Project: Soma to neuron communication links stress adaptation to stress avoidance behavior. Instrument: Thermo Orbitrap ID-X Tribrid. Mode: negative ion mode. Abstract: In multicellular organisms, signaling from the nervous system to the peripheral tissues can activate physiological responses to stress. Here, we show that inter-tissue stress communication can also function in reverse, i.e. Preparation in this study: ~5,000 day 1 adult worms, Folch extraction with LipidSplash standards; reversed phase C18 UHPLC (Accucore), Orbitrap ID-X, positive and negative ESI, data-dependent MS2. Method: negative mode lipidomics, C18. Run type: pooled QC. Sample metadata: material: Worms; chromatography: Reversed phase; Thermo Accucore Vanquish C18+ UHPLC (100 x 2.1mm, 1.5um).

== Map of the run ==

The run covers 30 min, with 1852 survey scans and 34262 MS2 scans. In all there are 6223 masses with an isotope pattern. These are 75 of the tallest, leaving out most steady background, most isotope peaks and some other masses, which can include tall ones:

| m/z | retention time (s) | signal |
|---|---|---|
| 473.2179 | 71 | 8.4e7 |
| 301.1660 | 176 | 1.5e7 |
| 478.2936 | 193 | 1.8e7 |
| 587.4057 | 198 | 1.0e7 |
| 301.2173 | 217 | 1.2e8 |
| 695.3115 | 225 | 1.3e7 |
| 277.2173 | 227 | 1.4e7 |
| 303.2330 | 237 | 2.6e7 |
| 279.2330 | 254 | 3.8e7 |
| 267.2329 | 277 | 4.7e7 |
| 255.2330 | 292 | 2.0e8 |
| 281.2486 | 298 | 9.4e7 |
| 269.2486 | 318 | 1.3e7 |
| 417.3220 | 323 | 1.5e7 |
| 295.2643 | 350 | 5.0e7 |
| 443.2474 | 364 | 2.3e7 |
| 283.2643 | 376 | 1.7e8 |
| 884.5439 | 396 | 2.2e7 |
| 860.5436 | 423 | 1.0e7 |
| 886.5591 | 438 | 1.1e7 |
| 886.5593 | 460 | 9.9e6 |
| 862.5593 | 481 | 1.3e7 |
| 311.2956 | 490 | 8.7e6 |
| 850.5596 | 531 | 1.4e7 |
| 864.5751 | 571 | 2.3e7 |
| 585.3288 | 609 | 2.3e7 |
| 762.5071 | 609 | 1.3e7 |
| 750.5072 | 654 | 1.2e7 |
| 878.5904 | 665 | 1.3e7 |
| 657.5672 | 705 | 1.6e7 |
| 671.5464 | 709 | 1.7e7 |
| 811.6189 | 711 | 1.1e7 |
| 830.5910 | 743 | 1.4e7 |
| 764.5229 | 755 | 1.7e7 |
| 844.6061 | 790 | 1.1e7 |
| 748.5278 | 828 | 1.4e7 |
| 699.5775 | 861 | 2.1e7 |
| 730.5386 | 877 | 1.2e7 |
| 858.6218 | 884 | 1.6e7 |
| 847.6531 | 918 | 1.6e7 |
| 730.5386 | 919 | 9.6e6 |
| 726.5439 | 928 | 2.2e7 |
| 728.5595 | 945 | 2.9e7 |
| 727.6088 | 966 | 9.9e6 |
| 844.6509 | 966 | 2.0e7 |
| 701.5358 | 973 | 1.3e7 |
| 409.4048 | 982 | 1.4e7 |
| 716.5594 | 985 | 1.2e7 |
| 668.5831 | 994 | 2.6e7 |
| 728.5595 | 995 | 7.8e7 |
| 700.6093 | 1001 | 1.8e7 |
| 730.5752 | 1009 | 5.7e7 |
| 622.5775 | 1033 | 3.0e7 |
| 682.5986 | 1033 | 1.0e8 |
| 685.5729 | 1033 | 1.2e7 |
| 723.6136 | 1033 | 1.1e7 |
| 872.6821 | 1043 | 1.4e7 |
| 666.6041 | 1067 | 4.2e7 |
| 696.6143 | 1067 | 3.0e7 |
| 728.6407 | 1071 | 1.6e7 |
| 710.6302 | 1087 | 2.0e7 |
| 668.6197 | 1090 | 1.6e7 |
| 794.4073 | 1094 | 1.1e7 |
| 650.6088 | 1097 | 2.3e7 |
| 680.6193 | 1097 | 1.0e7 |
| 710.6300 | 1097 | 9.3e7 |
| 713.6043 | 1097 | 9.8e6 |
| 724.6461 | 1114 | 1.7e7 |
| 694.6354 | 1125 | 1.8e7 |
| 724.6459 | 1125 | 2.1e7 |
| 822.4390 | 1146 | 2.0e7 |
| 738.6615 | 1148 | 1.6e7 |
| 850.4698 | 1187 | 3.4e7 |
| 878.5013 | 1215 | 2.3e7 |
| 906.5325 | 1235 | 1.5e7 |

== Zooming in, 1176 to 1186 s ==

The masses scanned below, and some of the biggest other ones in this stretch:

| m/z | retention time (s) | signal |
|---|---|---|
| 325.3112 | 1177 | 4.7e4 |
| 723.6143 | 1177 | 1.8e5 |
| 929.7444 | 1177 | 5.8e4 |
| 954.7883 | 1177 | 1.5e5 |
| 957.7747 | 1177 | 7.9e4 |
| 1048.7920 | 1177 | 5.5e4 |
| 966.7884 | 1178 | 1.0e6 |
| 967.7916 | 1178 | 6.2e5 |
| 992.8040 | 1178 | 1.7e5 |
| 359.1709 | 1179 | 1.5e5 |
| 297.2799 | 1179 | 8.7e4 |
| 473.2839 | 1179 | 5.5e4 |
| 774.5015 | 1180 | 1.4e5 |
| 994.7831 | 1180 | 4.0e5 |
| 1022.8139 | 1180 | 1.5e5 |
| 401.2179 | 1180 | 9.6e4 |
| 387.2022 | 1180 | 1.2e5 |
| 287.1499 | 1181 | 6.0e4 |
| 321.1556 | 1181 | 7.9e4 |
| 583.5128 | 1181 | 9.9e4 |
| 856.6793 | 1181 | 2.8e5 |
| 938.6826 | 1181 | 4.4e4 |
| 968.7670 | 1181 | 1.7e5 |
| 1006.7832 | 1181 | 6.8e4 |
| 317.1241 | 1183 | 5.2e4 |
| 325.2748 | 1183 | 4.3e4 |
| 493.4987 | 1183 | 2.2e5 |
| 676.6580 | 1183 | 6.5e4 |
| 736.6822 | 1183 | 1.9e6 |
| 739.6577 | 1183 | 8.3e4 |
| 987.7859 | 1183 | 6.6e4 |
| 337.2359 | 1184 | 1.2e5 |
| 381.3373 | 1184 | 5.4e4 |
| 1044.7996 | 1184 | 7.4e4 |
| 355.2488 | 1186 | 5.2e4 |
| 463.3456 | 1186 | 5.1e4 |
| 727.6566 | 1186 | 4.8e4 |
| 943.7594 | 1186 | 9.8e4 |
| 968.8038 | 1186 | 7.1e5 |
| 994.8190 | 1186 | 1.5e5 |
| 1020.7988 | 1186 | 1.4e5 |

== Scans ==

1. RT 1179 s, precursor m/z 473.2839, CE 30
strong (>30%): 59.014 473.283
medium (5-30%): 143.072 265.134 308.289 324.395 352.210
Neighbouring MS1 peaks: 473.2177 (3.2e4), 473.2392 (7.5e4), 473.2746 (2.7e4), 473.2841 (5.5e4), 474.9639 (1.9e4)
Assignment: Ranked ion formulas (unconfirmed): C27H41N2O3S-, score 0.50. The spectrum may be mixed.

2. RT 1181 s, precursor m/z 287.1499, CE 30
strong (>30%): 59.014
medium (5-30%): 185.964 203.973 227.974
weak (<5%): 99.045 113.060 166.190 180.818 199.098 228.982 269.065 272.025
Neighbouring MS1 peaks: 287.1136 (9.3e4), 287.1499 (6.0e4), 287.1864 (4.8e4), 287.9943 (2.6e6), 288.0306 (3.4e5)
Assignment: Ion formula probably C14H23O6-. The spectrum may be mixed.
Assigned peaks:
- 59.014: C2H3O2-

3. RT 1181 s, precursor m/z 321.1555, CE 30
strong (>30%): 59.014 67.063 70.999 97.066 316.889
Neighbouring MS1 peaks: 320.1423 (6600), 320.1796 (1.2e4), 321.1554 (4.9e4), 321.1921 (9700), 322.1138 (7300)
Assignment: Composition C14H25O8-; not identified further. This scan alone may not settle the call.
Assigned peaks:
- 97.066: C6H9O-
- 59.014: C2H3O2-

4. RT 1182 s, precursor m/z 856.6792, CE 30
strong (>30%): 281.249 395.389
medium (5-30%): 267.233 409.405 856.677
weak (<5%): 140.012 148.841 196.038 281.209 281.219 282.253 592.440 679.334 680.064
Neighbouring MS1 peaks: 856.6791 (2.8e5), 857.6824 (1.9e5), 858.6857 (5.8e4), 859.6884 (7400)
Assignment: Lipid: PE 18:1_26:0 (C49H96NO8P, [M-H]-).
Assigned peaks:
- 856.677: C49H95NO8P- (precursor)
- 409.405: C27H53O2-
- 395.389: C26H51O2-
- 281.249: C18H33O2-
- 267.233: C17H31O2-
- 140.012: C2H7NO4P-

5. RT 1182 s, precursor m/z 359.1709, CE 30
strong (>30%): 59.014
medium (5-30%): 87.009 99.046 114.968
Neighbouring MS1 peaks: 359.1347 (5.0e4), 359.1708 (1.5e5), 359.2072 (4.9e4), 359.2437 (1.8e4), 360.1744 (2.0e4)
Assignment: Ion formula probably C17H27O8-.
Assigned peaks:
- 99.046: C5H7O2-
- 87.009: C3H3O3-
- 59.014: C2H3O2-

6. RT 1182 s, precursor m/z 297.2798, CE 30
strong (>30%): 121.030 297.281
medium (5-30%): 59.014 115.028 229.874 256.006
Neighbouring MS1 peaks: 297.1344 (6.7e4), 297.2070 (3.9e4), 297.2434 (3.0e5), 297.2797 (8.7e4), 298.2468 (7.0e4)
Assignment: Ion formula probably C19H37O2-. This scan alone may not settle the call. The spectrum may be mixed.

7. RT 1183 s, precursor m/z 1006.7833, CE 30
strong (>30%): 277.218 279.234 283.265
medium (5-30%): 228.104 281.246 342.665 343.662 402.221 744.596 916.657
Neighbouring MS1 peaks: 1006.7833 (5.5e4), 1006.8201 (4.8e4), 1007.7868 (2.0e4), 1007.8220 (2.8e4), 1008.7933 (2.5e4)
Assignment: C59H109NO9P-; most likely C59H110NO9P as [M-H]-. No structure assigned.
Assigned peaks:
- 402.221: C23H33NO3P-
- 283.265: C18H35O2-
- 279.234: C18H31O2-
- 277.218: C18H29O2-
- 228.104: C14H14NO2-

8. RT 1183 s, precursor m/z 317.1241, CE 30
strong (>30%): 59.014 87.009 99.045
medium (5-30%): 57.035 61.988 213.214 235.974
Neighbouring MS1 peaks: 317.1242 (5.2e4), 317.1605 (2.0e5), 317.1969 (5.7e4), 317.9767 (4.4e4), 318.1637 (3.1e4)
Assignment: Composition C14H21O8-; not identified further. This scan alone may not settle the call. The spectrum may be mixed.
Assigned peaks:
- 99.045: C5H7O2-
- 87.009: C3H3O3-
- 59.014: C2H3O2-
- 57.035: C3H5O-

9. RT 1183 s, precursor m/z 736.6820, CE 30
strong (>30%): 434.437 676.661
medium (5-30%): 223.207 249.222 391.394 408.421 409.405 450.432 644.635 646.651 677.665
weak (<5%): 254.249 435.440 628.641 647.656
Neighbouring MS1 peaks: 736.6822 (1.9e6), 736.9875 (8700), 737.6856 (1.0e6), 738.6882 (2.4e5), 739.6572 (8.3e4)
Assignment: C46H90NO5-; most likely C44H87NO3 as [M+CH3COO]-. No structure assigned.
Assigned peaks:
- 676.661: C44H86NO3- (loss of C2H4O2)
- 646.651: C43H84NO2- (loss of C3H6O3)
- 644.635: C43H82NO2- (loss of C3H8O3)
- 450.432: C29H56NO2-
- 434.437: C29H56NO-
- 409.405: C27H53O2-
- 408.421: C27H54NO-
- 391.394: C27H51O-
- 249.222: C17H29O-
- 223.207: C15H27O-

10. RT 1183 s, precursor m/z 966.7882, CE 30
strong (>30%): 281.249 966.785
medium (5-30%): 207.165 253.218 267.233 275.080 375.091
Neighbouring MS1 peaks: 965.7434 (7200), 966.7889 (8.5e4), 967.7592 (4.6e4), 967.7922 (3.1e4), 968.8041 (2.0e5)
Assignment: C57H109NO8P-; most likely C57H110NO8P as [M-H]-. No structure assigned.
Assigned peaks:
- 966.785: C57H109NO8P- (precursor)
- 281.249: C18H33O2-
- 267.233: C17H31O2-
- 253.218: C16H29O2-
Possible structures for C57H110NO8P [M-H]- (probability):
- CCCCCCCCC=CCCCCCCCC(=O)OC(COC=CCCCCCCCCCCCCCCCC)COP(=O)(O)OCCNC(=O)CCCCCCCCCCCCCCC (14%)
- CCCCCCCCC=CCCCCCCCC(=O)OC(COC=CCCCCCCCCCCCCCC)COP(=O)(O)OCCNC(=O)CCCCCCCCCCCCCCCCC (7%)
- CCCCCCCCC=CCCCCCCCC(=O)OC(COC=CCCCCCCCCCCCCCCCCCCCCCCCCCC)COP(=O)(O)OCCNC(=O)CCCCC (5%)
- CCCCCCCC=CCCCCCCCC(=O)OC(COC=CCCCCCCCCCCCCC(C)C)COP(=O)(O)OCCNC(=O)CCCCCCCCCCCCCCCCC (in silico) (3%)
- other (71%)

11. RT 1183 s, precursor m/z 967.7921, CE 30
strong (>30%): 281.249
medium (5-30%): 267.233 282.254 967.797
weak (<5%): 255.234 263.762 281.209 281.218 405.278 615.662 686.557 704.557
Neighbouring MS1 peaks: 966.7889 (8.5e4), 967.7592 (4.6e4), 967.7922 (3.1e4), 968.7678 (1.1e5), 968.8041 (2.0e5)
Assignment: Tentatively CCCCCCC=CCCCCCCCCCC(=O)OC(COC=CCCCCCCCCCCCCCCCCCCCCCC)COP(=O)(O)OCCNC(=O)CCCCCCCCC or a related isomer (C57H110NO8P, [M-H]-). What was isolated is the M+1 isotope of that ion. The spectrum may be mixed.

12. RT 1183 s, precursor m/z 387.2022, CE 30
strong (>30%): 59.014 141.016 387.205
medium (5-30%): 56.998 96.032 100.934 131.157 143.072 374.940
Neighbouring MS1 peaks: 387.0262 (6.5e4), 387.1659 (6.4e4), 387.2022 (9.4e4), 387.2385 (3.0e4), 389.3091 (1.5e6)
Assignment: Ion formula probably C19H31O8-. This scan alone may not settle the call. Some main peaks are unassigned, so the spectrum may be mixed. The spectrum may be mixed.

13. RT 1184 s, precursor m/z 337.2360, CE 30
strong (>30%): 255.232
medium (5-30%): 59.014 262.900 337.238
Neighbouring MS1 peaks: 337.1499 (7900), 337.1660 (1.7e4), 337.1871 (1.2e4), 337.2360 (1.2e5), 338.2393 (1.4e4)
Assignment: Ion formula probably C18H34NaO4-. Another ion of the same compound would help confirm this.

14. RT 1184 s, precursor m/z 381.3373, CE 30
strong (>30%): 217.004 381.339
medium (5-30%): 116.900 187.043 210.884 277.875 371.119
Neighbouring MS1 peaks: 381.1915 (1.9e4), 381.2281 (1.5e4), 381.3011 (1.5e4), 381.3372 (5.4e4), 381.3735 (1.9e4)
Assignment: Ion formula probably C24H45O3-. This scan alone may not settle the call. Some main peaks are unassigned, so the spectrum may be mixed. The spectrum may be mixed.

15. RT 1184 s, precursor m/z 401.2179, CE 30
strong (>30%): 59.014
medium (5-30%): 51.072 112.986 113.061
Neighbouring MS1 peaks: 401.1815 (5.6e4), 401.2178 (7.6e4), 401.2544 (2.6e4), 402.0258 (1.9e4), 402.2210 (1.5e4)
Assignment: Ion formula probably C20H33O8-. The spectrum may be mixed.
Assigned peaks:
- 113.061: C6H9O2-
- 59.014: C2H3O2-

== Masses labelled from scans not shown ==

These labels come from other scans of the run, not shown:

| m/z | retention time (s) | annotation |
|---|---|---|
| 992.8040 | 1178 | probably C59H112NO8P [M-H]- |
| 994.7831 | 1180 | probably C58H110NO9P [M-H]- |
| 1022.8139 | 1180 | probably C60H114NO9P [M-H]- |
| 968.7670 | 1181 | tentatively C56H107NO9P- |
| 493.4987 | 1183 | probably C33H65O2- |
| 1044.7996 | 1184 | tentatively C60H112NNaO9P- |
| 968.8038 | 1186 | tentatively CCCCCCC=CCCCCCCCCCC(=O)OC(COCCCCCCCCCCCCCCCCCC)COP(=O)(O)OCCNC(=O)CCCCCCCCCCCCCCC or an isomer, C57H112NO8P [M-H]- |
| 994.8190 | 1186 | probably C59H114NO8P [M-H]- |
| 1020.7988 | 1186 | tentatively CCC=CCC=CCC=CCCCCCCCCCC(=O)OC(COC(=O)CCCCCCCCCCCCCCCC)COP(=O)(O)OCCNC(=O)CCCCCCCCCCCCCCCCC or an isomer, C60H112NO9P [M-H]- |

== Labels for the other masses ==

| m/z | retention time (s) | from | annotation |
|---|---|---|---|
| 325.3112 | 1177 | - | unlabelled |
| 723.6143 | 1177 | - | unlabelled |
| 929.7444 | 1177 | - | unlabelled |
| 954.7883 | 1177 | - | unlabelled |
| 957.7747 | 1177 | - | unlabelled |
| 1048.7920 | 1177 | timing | probably [M-H+CH3COONa]- of the molecule that gives 966.7884 (C57H110NO8P) |
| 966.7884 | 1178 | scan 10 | probably C57H110NO8P [M-H]- |
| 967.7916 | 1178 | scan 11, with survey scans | probably an isotope peak of 966.7884 |
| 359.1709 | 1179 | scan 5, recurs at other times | tentatively C17H27O8- (perhaps background, or a peak's tail) |
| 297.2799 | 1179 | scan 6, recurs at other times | tentatively C19H37O2- (the spectrum may be mixed) (perhaps background, or a peak's tail) |
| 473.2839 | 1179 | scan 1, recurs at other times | unlabelled (perhaps background, or a peak's tail) |
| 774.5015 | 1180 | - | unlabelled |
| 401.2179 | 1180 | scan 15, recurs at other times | tentatively C20H33O8- (the spectrum may be mixed) (perhaps background, or a peak's tail) |
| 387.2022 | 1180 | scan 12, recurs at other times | tentatively C19H31O8- (the spectrum may be mixed) (perhaps background, or a peak's tail) |
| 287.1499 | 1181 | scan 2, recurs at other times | tentatively C14H23O6- (the spectrum may be mixed) (perhaps background, or a peak's tail) |
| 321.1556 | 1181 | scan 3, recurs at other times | probably C14H25O8- (perhaps background, or a peak's tail) |
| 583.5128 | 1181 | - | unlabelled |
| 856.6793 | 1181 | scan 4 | PE 18:1_26:0, C49H96NO8P [M-H]- |
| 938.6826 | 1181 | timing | probably [M-H+CH3COONa]- of the molecule that gives 856.6793 (PE 18:1_26:0) |
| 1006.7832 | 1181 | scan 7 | probably C59H110NO9P [M-H]- |
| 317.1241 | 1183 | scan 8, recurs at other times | probably C14H21O8- (the spectrum may be mixed) (perhaps background, or a peak's tail) |
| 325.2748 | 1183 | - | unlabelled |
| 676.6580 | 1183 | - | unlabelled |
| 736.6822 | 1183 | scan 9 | probably C44H87NO3 [M+CH3COO]- |
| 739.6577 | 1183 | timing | probably [M+NO3]- of the molecule that gives 736.6822 (C44H87NO3) |
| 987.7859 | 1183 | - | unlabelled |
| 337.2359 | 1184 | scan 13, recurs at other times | tentatively C18H34NaO4- (perhaps background, or a peak's tail) |
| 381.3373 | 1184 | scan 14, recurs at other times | tentatively C24H45O3- (the spectrum may be mixed) (perhaps background, or a peak's tail) |
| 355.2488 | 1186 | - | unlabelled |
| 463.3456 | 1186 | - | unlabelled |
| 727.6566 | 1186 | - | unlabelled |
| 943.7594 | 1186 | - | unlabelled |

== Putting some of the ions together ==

- At 1178 s, 2 masses probably come from one molecule, C57H110NO8P: 966.7884 [M-H]- and 1048.7920 [M-H+CH3COONa]-.
- At 1181 s, 2 masses probably come from one molecule, PE 18:1_26:0 (C49H96NO8P): 856.6793 [M-H]- and 938.6826 [M-H+CH3COONa]-.
- At 1183 s, 2 masses probably come from one molecule, C44H87NO3: 736.6822 [M+CH3COO]- and 739.6577 [M+NO3]-.